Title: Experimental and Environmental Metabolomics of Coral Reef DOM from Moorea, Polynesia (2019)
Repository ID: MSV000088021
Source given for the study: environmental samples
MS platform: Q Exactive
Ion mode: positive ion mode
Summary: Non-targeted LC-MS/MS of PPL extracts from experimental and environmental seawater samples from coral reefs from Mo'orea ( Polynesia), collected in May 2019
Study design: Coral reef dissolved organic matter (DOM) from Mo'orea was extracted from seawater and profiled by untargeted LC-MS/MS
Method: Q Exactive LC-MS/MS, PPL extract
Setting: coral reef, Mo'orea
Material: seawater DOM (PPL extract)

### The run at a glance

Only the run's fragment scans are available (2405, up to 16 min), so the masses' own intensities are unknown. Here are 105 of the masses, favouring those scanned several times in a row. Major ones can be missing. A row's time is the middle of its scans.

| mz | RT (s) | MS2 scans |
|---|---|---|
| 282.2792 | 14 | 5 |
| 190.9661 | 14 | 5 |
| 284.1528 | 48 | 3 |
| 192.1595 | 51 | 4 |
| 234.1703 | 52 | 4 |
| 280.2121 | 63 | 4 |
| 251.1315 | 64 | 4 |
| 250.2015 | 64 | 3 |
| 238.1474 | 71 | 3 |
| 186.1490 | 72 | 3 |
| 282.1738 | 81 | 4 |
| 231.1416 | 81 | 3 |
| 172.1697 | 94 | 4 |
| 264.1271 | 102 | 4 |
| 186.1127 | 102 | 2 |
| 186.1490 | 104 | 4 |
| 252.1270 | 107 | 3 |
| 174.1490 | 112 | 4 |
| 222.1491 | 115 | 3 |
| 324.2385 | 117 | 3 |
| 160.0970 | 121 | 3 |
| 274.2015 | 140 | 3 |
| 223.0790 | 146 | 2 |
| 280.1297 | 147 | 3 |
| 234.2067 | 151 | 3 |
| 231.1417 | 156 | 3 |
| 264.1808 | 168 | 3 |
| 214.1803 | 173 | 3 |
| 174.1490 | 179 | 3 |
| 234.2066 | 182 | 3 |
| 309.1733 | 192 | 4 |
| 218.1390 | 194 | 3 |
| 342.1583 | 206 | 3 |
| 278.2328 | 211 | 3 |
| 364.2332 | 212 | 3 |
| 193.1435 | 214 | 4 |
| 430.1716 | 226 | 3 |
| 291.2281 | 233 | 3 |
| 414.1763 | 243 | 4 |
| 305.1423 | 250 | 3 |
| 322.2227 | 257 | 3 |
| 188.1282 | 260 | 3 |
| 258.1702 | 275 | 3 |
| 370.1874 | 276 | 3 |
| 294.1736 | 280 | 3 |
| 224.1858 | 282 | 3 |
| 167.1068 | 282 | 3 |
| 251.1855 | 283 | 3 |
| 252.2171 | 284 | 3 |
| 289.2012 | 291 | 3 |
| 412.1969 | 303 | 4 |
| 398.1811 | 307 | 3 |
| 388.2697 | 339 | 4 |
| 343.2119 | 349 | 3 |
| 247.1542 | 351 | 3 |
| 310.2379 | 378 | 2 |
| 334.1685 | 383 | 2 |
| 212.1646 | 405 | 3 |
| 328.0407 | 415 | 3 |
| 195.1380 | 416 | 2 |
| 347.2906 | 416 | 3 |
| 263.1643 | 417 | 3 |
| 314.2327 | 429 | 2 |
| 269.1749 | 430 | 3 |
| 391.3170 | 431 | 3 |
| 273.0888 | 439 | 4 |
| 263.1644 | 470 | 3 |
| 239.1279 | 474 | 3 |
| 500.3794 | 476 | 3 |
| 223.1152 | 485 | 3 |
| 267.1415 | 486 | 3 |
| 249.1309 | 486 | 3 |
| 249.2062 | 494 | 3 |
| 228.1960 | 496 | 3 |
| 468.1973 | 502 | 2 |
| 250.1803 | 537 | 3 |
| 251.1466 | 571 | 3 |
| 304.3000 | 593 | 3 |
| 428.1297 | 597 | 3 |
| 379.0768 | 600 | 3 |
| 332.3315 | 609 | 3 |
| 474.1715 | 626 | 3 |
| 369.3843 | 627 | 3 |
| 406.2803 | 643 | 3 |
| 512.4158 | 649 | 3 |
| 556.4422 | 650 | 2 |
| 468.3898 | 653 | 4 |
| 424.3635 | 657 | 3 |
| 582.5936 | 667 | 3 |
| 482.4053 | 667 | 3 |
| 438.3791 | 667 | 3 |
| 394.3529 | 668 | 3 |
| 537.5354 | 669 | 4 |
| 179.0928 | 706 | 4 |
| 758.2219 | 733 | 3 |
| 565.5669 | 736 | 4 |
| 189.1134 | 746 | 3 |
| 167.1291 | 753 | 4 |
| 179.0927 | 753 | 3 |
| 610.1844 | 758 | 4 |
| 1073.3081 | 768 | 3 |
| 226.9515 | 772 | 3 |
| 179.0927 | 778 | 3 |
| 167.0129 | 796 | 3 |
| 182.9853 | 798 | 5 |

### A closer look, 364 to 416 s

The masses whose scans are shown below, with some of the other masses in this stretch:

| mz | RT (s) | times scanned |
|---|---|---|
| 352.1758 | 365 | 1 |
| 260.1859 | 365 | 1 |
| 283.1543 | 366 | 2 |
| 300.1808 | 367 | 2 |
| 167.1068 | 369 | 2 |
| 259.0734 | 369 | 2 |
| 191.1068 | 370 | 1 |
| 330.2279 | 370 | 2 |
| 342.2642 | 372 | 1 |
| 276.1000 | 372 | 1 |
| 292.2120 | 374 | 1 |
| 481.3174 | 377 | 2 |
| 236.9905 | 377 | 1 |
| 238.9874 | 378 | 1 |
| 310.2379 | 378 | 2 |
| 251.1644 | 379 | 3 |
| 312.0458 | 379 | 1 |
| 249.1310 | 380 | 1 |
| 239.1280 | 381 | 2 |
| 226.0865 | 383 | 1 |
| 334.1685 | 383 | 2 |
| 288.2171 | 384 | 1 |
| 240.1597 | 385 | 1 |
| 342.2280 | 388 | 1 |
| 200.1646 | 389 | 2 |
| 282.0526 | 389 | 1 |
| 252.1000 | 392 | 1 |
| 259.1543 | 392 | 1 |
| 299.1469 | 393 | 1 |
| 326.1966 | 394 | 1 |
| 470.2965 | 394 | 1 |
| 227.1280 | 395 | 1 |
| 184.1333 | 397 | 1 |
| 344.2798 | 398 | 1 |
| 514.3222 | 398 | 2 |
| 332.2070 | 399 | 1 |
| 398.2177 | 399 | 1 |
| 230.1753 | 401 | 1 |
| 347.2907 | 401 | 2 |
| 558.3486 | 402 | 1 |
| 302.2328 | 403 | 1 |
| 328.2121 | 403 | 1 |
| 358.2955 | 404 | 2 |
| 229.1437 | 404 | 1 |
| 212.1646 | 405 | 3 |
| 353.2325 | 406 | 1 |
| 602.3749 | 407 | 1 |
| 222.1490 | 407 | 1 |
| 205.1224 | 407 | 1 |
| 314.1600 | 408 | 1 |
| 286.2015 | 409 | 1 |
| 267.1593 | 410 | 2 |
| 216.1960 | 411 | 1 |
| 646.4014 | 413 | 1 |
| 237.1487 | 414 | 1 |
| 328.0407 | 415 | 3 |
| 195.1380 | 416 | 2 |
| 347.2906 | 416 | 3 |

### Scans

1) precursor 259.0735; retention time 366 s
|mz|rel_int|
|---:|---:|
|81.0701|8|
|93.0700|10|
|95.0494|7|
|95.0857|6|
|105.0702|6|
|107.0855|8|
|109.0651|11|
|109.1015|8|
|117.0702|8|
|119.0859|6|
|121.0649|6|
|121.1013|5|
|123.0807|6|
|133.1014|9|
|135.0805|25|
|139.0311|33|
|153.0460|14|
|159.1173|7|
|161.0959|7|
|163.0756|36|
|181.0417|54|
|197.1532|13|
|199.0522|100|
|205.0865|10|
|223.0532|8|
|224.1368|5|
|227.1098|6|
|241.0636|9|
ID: Ion formula probably C12H16ClO4+. Confidence 0.72.
Annotated peaks:
- 81.0701 = C6H9+
- 93.0700 = C7H9+
- 95.0494 = C6H7O+
- 95.0857 = C7H11+
- 105.0702 = C8H9+
- 107.0855 = C8H11+
- 109.0651 = C7H9O+
- 109.1015 = C8H13+
- 117.0702 = C9H9+
- 119.0859 = C9H11+
- 121.0649 = C8H9O+
- 121.1013 = C9H13+
- 123.0807 = C8H11O+
- 133.1014 = C10H13+
- 135.0805 = C9H11O+
- 139.0311 = C8H8Cl+
- 153.0460 = C9H10Cl+
- 161.0959 = C11H13O+
- 163.0756 = C10H11O2+
- 181.0417 = C10H10ClO+
- 199.0522 = C10H12ClO2+
- 205.0865 = C12H13O3+
- 223.0532 = C12H12ClO2+
- 241.0636 = C12H14ClO3+

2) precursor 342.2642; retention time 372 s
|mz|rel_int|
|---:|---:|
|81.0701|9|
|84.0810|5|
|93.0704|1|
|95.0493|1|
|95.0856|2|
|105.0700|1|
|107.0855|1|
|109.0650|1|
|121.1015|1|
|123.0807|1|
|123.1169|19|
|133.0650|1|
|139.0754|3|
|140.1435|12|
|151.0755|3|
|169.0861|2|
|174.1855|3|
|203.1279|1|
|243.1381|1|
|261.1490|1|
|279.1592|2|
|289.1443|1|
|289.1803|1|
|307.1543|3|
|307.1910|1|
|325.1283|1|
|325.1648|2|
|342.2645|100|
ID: The ion is C19H36NO4+. Confidence 1.00. Class: Fatty Acyls.
Annotated peaks:
- 81.0701 = C6H9+
- 84.0810 = C5H10N+
- 93.0704 = C7H9+
- 95.0493 = C6H7O+
- 95.0856 = C7H11+
- 105.0700 = C8H9+
- 107.0855 = C8H11+
- 109.0650 = C7H9O+
- 121.1015 = C9H13+
- 123.0807 = C8H11O+
- 123.1169 = C9H15+
- 133.0650 = C9H9O+
- 139.0754 = C8H11O2+
- 140.1435 = C9H18N+
- 151.0755 = C9H11O2+
- 169.0861 = C9H13O3+
- 174.1855 = C10H24NO+
- 203.1279 = C10H19O4+
- 342.2645 = C19H36NO4+ (precursor)

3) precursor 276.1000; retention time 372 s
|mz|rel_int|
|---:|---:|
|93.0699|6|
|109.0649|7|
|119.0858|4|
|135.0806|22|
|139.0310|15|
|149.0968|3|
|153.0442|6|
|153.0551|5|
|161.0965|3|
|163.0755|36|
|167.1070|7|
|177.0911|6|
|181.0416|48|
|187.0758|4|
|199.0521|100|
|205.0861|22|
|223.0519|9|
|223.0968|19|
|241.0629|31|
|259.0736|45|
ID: Ion formula probably C12H19ClNO4+. Confidence 0.85.
Annotated peaks:
- 93.0699 = C7H9+
- 109.0649 = C7H9O+
- 119.0858 = C9H11+
- 135.0806 = C9H11O+
- 139.0310 = C8H8Cl+
- 153.0551 = C8H9O3+
- 163.0755 = C10H11O2+
- 167.1070 = C10H15O2+
- 177.0911 = C11H13O2+
- 181.0416 = C10H10ClO+
- 199.0521 = C10H12ClO2+
- 223.0519 = C12H12ClO2+
- 241.0629 = C12H14ClO3+
- 259.0736 = C12H16ClO4+

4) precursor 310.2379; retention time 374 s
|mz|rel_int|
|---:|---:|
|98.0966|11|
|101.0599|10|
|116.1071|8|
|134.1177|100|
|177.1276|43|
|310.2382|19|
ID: C18H32NO3+; most likely C18H31NO3 as [M+H]+. No structure assigned. Confidence 0.95.
Annotated peaks:
- 98.0966 = C6H12N+
- 101.0599 = C5H9O2+
- 116.1071 = C6H14NO+
- 134.1177 = C6H16NO2+
- 177.1276 = C12H17O+
- 310.2382 = C18H32NO3+ (precursor)

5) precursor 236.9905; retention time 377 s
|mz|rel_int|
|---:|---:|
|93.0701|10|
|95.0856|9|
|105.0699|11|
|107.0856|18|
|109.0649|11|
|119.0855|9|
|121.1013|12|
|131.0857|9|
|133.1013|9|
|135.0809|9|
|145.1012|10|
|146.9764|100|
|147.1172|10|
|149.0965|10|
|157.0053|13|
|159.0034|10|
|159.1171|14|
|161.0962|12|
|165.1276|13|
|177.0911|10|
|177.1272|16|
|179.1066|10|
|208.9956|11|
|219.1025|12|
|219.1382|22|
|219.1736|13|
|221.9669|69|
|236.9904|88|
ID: Precursor loses CO to 208.9956. Ranked ion formulas (unconfirmed): C9H11Cl2OS+, score 0.22. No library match.

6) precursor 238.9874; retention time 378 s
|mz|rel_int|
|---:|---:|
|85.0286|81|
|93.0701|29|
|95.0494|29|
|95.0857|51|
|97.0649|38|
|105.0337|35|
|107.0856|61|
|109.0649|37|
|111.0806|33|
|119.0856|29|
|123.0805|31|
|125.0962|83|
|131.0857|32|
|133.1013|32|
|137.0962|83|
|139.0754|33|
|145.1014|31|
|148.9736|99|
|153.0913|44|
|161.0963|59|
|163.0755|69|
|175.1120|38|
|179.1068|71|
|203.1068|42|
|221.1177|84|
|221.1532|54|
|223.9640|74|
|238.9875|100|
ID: Low-mass fragments fit 85.0286 C4H5O2+. No formula scored well. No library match.

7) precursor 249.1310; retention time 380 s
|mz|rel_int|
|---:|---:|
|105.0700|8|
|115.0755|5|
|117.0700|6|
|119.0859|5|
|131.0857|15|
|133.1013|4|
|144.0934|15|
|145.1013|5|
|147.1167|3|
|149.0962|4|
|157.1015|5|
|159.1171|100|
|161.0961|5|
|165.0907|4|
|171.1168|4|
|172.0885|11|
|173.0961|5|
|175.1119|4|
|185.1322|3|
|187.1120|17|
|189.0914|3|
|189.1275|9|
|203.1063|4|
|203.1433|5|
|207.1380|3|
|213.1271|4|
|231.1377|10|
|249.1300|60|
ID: Ion formula probably C15H21OS+. Confidence 0.84.
Annotated peaks:
- 105.0700 = C8H9+
- 117.0700 = C9H9+
- 119.0859 = C9H11+
- 131.0857 = C10H11+
- 133.1013 = C10H13+
- 144.0934 = C11H12+•
- 145.1013 = C11H13+
- 157.1015 = C12H13+
- 159.1171 = C12H15+
- 161.0961 = C11H13O+
- 172.0885 = C12H12O+•
- 173.0961 = C12H13O+
- 187.1120 = C13H15O+
- 189.1275 = C13H17O+
- 203.1433 = C14H19O+
- 249.1300 = C15H21OS+ (precursor)

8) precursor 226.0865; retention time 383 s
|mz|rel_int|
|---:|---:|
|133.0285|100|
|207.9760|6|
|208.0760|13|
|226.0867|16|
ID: C14H12NO2+; most likely C14H11NO2 as [M+H]+. No structure assigned. Confidence 0.96.
Annotated peaks:
- 133.0285 = C8H5O2+
- 208.0760 = C14H10NO+
- 226.0867 = C14H12NO2+ (precursor)

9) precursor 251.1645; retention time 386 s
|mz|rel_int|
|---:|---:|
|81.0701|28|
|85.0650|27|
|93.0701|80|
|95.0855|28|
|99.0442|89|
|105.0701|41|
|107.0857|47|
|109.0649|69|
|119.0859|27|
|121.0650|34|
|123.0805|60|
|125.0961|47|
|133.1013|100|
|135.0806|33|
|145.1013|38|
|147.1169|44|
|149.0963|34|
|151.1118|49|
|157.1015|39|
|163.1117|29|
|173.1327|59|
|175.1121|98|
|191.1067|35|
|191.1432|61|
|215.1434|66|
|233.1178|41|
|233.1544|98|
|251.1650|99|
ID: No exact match. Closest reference: 5-hydroxyculmorin, CC1(C)C(O)CCC2(C)C3C(O)CC2(C)C(O)C31 ([M+H-H2O]+ 237.1849), shifted by +13.9793 (+O -H2). That gives C15H23O3+. Treat the relationship as a lead only.
Annotated peaks:
- 81.0701 = C6H9+
- 85.0650 = C5H9O+
- 93.0701 = C7H9+
- 95.0855 = C7H11+
- 99.0442 = C5H7O2+
- 105.0701 = C8H9+
- 107.0857 = C8H11+
- 109.0649 = C7H9O+
- 119.0859 = C9H11+
- 121.0650 = C8H9O+
- 123.0805 = C8H11O+
- 125.0961 = C8H13O+
- 133.1013 = C10H13+
- 135.0806 = C9H11O+
- 145.1013 = C11H13+
- 147.1169 = C11H15+
- 149.0963 = C10H13O+
- 151.1118 = C10H15O+
- 163.1117 = C11H15O+
- 173.1327 = C13H17+
- 175.1121 = C12H15O+
- 191.1067 = C12H15O2+
- 191.1432 = C13H19O+
- 215.1434 = C15H19O+
- 233.1544 = C15H21O2+
- 251.1650 = C15H23O3+ (precursor)

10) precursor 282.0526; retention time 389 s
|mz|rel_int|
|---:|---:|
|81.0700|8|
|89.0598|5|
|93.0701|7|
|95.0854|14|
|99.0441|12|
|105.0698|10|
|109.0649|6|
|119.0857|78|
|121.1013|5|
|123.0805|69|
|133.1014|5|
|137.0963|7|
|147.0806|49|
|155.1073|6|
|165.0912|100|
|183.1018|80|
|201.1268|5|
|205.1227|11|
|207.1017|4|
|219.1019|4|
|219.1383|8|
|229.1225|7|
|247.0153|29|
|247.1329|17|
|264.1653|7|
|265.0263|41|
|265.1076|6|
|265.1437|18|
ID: Precursor loses NH3 to 265.0263, H2O + NH3 to 247.0153. Low-mass fragments fit 165.0912 C10H13O2+, 123.0805 C8H11O+, 119.0857 C9H11+, 109.0649 C7H9O+, 105.0698 C8H9+, 99.0441 C5H7O2+, 95.0854 C7H11+, 93.0701 C7H9+, 89.0598 C4H9O2+, 81.0700 C6H9+. No formula scored well. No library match.

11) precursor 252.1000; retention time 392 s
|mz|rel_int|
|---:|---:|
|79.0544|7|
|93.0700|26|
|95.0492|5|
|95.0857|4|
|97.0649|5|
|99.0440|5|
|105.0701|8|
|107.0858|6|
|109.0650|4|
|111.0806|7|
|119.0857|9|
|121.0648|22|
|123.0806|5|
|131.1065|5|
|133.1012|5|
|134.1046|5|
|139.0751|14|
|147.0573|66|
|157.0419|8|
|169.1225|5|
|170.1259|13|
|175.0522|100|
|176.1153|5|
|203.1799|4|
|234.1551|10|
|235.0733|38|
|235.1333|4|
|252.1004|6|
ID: C10H19ClNO4+; most likely C10H15ClO4 as [M+NH4]+. No structure assigned. Confidence 0.96.
Annotated peaks:
- 79.0544 = C6H7+
- 93.0700 = C7H9+
- 95.0492 = C6H7O+
- 95.0857 = C7H11+
- 97.0649 = C6H9O+
- 99.0440 = C5H7O2+
- 105.0701 = C8H9+
- 107.0858 = C8H11+
- 109.0650 = C7H9O+
- 111.0806 = C7H11O+
- 119.0857 = C9H11+
- 121.0648 = C8H9O+
- 123.0806 = C8H11O+
- 131.1065 = C7H15O2+
- 133.1012 = C10H13+
- 139.0751 = C8H11O2+
- 147.0573 = C7H12ClO+
- 157.0419 = C8H10ClO+
- 169.1225 = C10H17O2+
- 175.0522 = C8H12ClO2+
- 235.0733 = C10H16ClO4+
- 252.1004 = C10H19ClNO4+ (precursor)

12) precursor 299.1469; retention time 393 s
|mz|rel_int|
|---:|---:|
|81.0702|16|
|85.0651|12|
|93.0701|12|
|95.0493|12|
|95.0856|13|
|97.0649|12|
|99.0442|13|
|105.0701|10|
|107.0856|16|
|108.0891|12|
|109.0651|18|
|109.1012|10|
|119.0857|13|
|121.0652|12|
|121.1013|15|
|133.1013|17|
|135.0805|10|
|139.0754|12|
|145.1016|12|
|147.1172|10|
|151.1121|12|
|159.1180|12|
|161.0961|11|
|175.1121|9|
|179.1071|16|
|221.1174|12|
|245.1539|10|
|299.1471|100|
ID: C13H24NaO6+; most likely C13H24O6 as [M+Na]+. No structure assigned. Another ion of the same compound would help confirm this. Confidence 0.92.
Annotated peaks:
- 81.0702 = C6H9+
- 85.0651 = C5H9O+
- 93.0701 = C7H9+
- 95.0493 = C6H7O+
- 95.0856 = C7H11+
- 97.0649 = C6H9O+
- 99.0442 = C5H7O2+
- 105.0701 = C8H9+
- 107.0856 = C8H11+
- 109.0651 = C7H9O+
- 109.1012 = C8H13+
- 119.0857 = C9H11+
- 121.0652 = C8H9O+
- 121.1013 = C9H13+
- 133.1013 = C10H13+
- 135.0805 = C9H11O+
- 139.0754 = C8H11O2+
- 145.1016 = C11H13+
- 147.1172 = C11H15+
- 151.1121 = C10H15O+
- 159.1180 = C12H15+
- 161.0961 = C11H13O+
- 175.1121 = C12H15O+
- 179.1071 = C11H15O2+
- 221.1174 = C13H17O3+
- 299.1471 = C13H24NaO6+ (precursor)

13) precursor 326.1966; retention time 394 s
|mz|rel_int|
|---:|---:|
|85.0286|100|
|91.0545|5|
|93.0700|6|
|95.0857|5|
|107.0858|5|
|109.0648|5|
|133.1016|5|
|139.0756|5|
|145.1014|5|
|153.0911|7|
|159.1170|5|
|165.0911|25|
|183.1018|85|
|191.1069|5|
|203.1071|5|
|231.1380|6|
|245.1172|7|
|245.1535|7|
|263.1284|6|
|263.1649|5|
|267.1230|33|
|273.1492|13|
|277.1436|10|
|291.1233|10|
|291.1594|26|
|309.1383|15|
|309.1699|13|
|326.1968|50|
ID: acylcarnitine; CAR 10:3;O; C17H27NO5; [M+H]+. The places of the oxygens and of any double bond are not determined.
Annotated peaks:
- 85.0286 = C4H5O2+
- 91.0545 = C7H7+
- 93.0700 = C7H9+
- 95.0857 = C7H11+
- 107.0858 = C8H11+
- 109.0648 = C7H9O+
- 133.1016 = C10H13+
- 139.0756 = C8H11O2+
- 145.1014 = C11H13+
- 153.0911 = C9H13O2+
- 159.1170 = C12H15+
- 165.0911 = C10H13O2+
- 183.1018 = C10H15O3+
- 191.1069 = C12H15O2+
- 231.1380 = C15H19O2+
- 245.1172 = C15H17O3+
- 245.1535 = C16H21O2+
- 263.1284 = C15H19O4+
- 263.1649 = C16H23O3+
- 267.1230 = C14H19O5+
- 273.1492 = C17H21O3+
- 277.1436 = C16H21O4+
- 291.1594 = C17H23O4+
- 309.1699 = C17H25O5+
- 326.1968 = C17H28NO5+ (precursor)

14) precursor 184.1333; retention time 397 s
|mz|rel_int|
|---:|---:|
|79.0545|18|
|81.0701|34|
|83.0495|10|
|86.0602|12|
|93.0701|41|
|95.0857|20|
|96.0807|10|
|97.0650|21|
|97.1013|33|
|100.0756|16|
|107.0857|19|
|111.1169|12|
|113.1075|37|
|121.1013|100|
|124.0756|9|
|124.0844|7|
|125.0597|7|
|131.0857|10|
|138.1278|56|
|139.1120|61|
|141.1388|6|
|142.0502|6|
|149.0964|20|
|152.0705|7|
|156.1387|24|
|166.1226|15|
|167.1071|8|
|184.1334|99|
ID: The ion is C10H18NO2+. Confidence 1.00.
Annotated peaks:
- 79.0545 = C6H7+
- 81.0701 = C6H9+
- 83.0495 = C5H7O+
- 86.0602 = C4H8NO+
- 93.0701 = C7H9+
- 95.0857 = C7H11+
- 96.0807 = C6H10N+
- 97.0650 = C6H9O+
- 97.1013 = C7H13+
- 100.0756 = C5H10NO+
- 107.0857 = C8H11+
- 111.1169 = C8H15+
- 121.1013 = C9H13+
- 124.0756 = C7H10NO+
- 125.0597 = C7H9O2+
- 131.0857 = C10H11+
- 138.1278 = C9H16N+
- 139.1120 = C9H15O+
- 149.0964 = C10H13O+
- 156.1387 = C9H18NO+
- 166.1226 = C10H16NO+
- 167.1071 = C10H15O2+
- 184.1334 = C10H18NO2+ (precursor)

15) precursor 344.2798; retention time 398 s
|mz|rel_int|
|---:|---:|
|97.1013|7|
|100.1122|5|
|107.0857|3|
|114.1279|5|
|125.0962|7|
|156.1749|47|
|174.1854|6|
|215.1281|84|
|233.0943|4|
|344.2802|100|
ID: Ion formula probably C19H38NO4+. Confidence 0.82.
Annotated peaks:
- 97.1013 = C7H13+
- 100.1122 = C6H14N+
- 114.1279 = C7H16N+
- 125.0962 = C8H13O+
- 156.1749 = C10H22N+
- 174.1854 = C10H24NO+
- 215.1281 = C11H19O4+
- 344.2802 = C19H38NO4+ (precursor)

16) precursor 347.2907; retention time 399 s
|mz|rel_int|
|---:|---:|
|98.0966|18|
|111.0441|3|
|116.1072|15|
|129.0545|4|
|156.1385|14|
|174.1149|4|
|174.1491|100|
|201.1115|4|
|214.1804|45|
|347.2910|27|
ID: The ion is C18H39N2O4+. Confidence 0.92.
Annotated peaks:
- 98.0966 = C6H12N+
- 116.1072 = C6H14NO+
- 156.1385 = C9H18NO+
- 174.1491 = C9H20NO2+
- 214.1804 = C12H24NO2+
- 347.2910 = C18H39N2O4+ (precursor)

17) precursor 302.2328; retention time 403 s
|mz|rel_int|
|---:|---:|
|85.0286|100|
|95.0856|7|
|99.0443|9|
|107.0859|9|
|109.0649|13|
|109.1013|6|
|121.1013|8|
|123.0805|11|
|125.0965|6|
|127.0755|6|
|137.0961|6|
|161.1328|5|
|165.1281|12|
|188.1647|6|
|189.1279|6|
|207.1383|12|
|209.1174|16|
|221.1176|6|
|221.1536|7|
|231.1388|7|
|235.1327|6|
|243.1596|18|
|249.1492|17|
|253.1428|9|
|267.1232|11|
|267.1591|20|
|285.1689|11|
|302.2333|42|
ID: Ion formula probably C16H32NO4+. Confidence 0.81.
Annotated peaks:
- 85.0286 = C4H5O2+
- 95.0856 = C7H11+
- 99.0443 = C5H7O2+
- 107.0859 = C8H11+
- 109.0649 = C7H9O+
- 109.1013 = C8H13+
- 121.1013 = C9H13+
- 123.0805 = C8H11O+
- 125.0965 = C8H13O+
- 127.0755 = C7H11O2+
- 137.0961 = C9H13O+
- 161.1328 = C12H17+
- 165.1281 = C11H17O+
- 188.1647 = C10H22NO2+
- 189.1279 = C13H17O+
- 207.1383 = C13H19O2+
- 221.1536 = C14H21O2+
- 243.1596 = C13H23O4+
- 302.2333 = C16H32NO4+ (precursor)

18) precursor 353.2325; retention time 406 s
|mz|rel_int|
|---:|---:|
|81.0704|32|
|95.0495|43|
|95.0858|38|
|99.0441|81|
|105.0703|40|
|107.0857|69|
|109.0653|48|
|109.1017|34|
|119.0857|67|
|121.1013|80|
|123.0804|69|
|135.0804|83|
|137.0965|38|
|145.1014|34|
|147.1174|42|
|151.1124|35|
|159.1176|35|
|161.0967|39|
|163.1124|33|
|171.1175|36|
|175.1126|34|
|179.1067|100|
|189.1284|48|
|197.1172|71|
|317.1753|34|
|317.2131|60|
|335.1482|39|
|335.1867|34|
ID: C20H33O5+; most likely C20H32O5 as [M+H]+. No structure assigned. Confidence 0.77.
Annotated peaks:
- 81.0704 = C6H9+
- 95.0495 = C6H7O+
- 95.0858 = C7H11+
- 99.0441 = C5H7O2+
- 105.0703 = C8H9+
- 107.0857 = C8H11+
- 109.0653 = C7H9O+
- 109.1017 = C8H13+
- 119.0857 = C9H11+
- 121.1013 = C9H13+
- 123.0804 = C8H11O+
- 135.0804 = C9H11O+
- 137.0965 = C9H13O+
- 145.1014 = C11H13+
- 147.1174 = C11H15+
- 151.1124 = C10H15O+
- 159.1176 = C12H15+
- 161.0967 = C11H13O+
- 163.1124 = C11H15O+
- 171.1175 = C13H15+
- 175.1126 = C12H15O+
- 179.1067 = C11H15O2+
- 189.1284 = C13H17O+
- 197.1172 = C11H17O3+

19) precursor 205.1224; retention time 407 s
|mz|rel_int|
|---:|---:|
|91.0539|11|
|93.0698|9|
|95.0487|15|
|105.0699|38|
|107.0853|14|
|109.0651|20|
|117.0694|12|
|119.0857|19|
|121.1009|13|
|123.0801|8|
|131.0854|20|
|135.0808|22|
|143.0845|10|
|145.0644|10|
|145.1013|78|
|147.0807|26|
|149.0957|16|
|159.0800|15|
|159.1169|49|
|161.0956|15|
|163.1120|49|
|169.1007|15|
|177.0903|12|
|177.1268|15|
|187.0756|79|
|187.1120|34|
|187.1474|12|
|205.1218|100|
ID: The ion is C13H17O2+. Confidence 1.00.
Annotated peaks:
- 91.0539 = C7H7+
- 93.0698 = C7H9+
- 95.0487 = C6H7O+
- 105.0699 = C8H9+
- 107.0853 = C8H11+
- 109.0651 = C7H9O+
- 117.0694 = C9H9+
- 119.0857 = C9H11+
- 121.1009 = C9H13+
- 123.0801 = C8H11O+
- 131.0854 = C10H11+
- 135.0808 = C9H11O+
- 145.0644 = C10H9O+
- 145.1013 = C11H13+
- 147.0807 = C10H11O+
- 149.0957 = C10H13O+
- 159.0800 = C11H11O+
- 159.1169 = C12H15+
- 161.0956 = C11H13O+
- 163.1120 = C11H15O+
- 169.1007 = C13H13+
- 177.0903 = C11H13O2+
- 177.1268 = C12H17O+
- 187.1120 = C13H15O+
- 205.1218 = C13H17O2+ (precursor)

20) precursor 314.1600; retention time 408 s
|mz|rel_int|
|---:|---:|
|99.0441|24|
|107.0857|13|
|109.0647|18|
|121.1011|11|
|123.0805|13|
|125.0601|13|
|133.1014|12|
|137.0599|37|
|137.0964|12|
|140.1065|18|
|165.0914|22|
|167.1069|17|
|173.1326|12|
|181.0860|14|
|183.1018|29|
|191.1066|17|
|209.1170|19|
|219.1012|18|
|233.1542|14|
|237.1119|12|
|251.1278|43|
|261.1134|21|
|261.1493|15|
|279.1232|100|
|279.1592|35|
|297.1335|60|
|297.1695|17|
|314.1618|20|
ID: The ion is C15H24NO6+. Confidence 1.00.
Annotated peaks:
- 99.0441 = C5H7O2+
- 107.0857 = C8H11+
- 109.0647 = C7H9O+
- 121.1011 = C9H13+
- 123.0805 = C8H11O+
- 125.0601 = C7H9O2+
- 133.1014 = C10H13+
- 137.0599 = C8H9O2+
- 137.0964 = C9H13O+
- 165.0914 = C10H13O2+
- 167.1069 = C10H15O2+
- 173.1326 = C13H17+
- 181.0860 = C10H13O3+
- 183.1018 = C10H15O3+
- 191.1066 = C12H15O2+
- 209.1170 = C12H17O3+
- 219.1012 = C13H15O3+
- 237.1119 = C13H17O4+
- 251.1278 = C14H19O4+
- 261.1134 = C15H17O4+
- 279.1232 = C15H19O5+
- 297.1335 = C15H21O6+
- 314.1618 = C15H24NO6+ (precursor)

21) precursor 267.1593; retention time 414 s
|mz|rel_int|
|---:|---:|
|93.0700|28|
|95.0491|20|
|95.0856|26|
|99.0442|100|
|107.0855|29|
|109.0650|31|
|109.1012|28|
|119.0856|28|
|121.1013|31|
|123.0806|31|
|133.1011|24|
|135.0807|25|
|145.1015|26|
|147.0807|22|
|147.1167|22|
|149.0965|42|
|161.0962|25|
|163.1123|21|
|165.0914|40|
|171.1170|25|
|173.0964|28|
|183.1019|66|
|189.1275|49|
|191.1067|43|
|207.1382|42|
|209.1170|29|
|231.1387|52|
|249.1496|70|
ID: The ion is C15H23O4+. Confidence 1.00.
Annotated peaks:
- 93.0700 = C7H9+
- 95.0491 = C6H7O+
- 95.0856 = C7H11+
- 99.0442 = C5H7O2+
- 107.0855 = C8H11+
- 109.0650 = C7H9O+
- 109.1012 = C8H13+
- 119.0856 = C9H11+
- 121.1013 = C9H13+
- 123.0806 = C8H11O+
- 133.1011 = C10H13+
- 135.0807 = C9H11O+
- 145.1015 = C11H13+
- 147.0807 = C10H11O+
- 147.1167 = C11H15+
- 149.0965 = C10H13O+
- 161.0962 = C11H13O+
- 163.1123 = C11H15O+
- 165.0914 = C10H13O2+
- 171.1170 = C13H15+
- 173.0964 = C12H13O+
- 183.1019 = C10H15O3+
- 189.1275 = C13H17O+
- 191.1067 = C12H15O2+
- 207.1382 = C13H19O2+
- 209.1170 = C12H17O3+
- 231.1387 = C15H19O2+
- 249.1496 = C15H21O3+

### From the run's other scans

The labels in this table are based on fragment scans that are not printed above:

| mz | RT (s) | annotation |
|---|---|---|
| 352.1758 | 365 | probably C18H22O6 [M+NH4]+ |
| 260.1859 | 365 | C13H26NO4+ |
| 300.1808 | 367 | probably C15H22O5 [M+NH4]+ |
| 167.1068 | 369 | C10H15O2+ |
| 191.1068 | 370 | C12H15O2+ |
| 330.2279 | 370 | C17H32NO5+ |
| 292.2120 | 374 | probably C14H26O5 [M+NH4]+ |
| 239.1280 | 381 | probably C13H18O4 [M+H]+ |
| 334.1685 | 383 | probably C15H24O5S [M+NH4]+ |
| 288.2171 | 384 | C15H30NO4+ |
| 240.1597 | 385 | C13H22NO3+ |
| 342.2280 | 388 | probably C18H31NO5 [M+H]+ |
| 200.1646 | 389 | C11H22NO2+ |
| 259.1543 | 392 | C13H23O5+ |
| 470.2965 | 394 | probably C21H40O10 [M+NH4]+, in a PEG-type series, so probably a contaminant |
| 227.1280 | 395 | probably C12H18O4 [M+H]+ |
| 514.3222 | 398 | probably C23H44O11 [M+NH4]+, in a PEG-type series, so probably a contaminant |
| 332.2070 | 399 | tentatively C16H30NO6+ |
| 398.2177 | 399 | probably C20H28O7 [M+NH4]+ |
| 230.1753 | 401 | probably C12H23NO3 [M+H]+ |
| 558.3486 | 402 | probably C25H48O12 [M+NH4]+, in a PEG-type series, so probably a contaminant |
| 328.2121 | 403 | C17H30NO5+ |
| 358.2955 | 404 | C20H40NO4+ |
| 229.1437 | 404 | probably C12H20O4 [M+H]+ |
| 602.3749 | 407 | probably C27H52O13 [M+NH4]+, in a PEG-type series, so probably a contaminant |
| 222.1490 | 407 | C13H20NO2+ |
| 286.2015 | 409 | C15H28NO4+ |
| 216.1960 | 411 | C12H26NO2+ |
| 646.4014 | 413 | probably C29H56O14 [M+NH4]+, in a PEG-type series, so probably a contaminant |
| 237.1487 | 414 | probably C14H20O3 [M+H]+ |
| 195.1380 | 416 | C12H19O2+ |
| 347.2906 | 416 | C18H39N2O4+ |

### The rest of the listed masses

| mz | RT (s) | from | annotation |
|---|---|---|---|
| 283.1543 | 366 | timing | probably [M+H]+ of the molecule that gives 300.1808 (C15H22O5) |
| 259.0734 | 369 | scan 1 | tentatively C12H16ClO4+ |
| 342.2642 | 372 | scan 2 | C19H36NO4+ |
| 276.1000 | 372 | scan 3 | tentatively C12H19ClNO4+ |
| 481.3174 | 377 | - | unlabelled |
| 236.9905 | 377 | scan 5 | unlabelled |
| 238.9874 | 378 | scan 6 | unlabelled |
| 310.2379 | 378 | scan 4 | probably C18H31NO3 [M+H]+ |
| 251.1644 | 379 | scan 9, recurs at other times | C15H23O3+ (perhaps background, or a peak's tail) |
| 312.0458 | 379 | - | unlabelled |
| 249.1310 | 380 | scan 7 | tentatively C15H21OS+ |
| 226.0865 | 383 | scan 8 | probably C14H11NO2 [M+H]+ |
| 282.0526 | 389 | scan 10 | unlabelled |
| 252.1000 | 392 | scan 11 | probably C10H15ClO4 [M+NH4]+ |
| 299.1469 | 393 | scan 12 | probably C13H24O6 [M+Na]+ |
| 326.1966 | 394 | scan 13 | CAR 10:3;O, C17H27NO5 [M+H]+ |
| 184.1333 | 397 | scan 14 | C10H18NO2+ |
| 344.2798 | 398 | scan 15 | tentatively C19H38NO4+ |
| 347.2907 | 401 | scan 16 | C18H39N2O4+ |
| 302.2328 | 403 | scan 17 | tentatively C16H32NO4+ |
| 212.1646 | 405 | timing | probably [M+H-H2O]+ of the molecule that gives 230.1753 (C12H23NO3) |
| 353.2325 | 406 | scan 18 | probably C20H32O5 [M+H]+ |
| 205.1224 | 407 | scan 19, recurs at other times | C13H17O2+ (perhaps background, or a peak's tail) |
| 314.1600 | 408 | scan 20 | C15H24NO6+ |
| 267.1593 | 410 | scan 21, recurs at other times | C15H23O4+ (perhaps background, or a peak's tail) |
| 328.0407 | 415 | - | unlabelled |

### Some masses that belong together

- At 367 s, 2 masses probably come from one molecule, C15H22O5: 300.1808 [M+NH4]+ and 283.1543 [M+H]+.
- At 401 s, 2 masses probably come from one molecule, C12H23NO3: 230.1753 [M+H]+ and 212.1646 [M+H-H2O]+.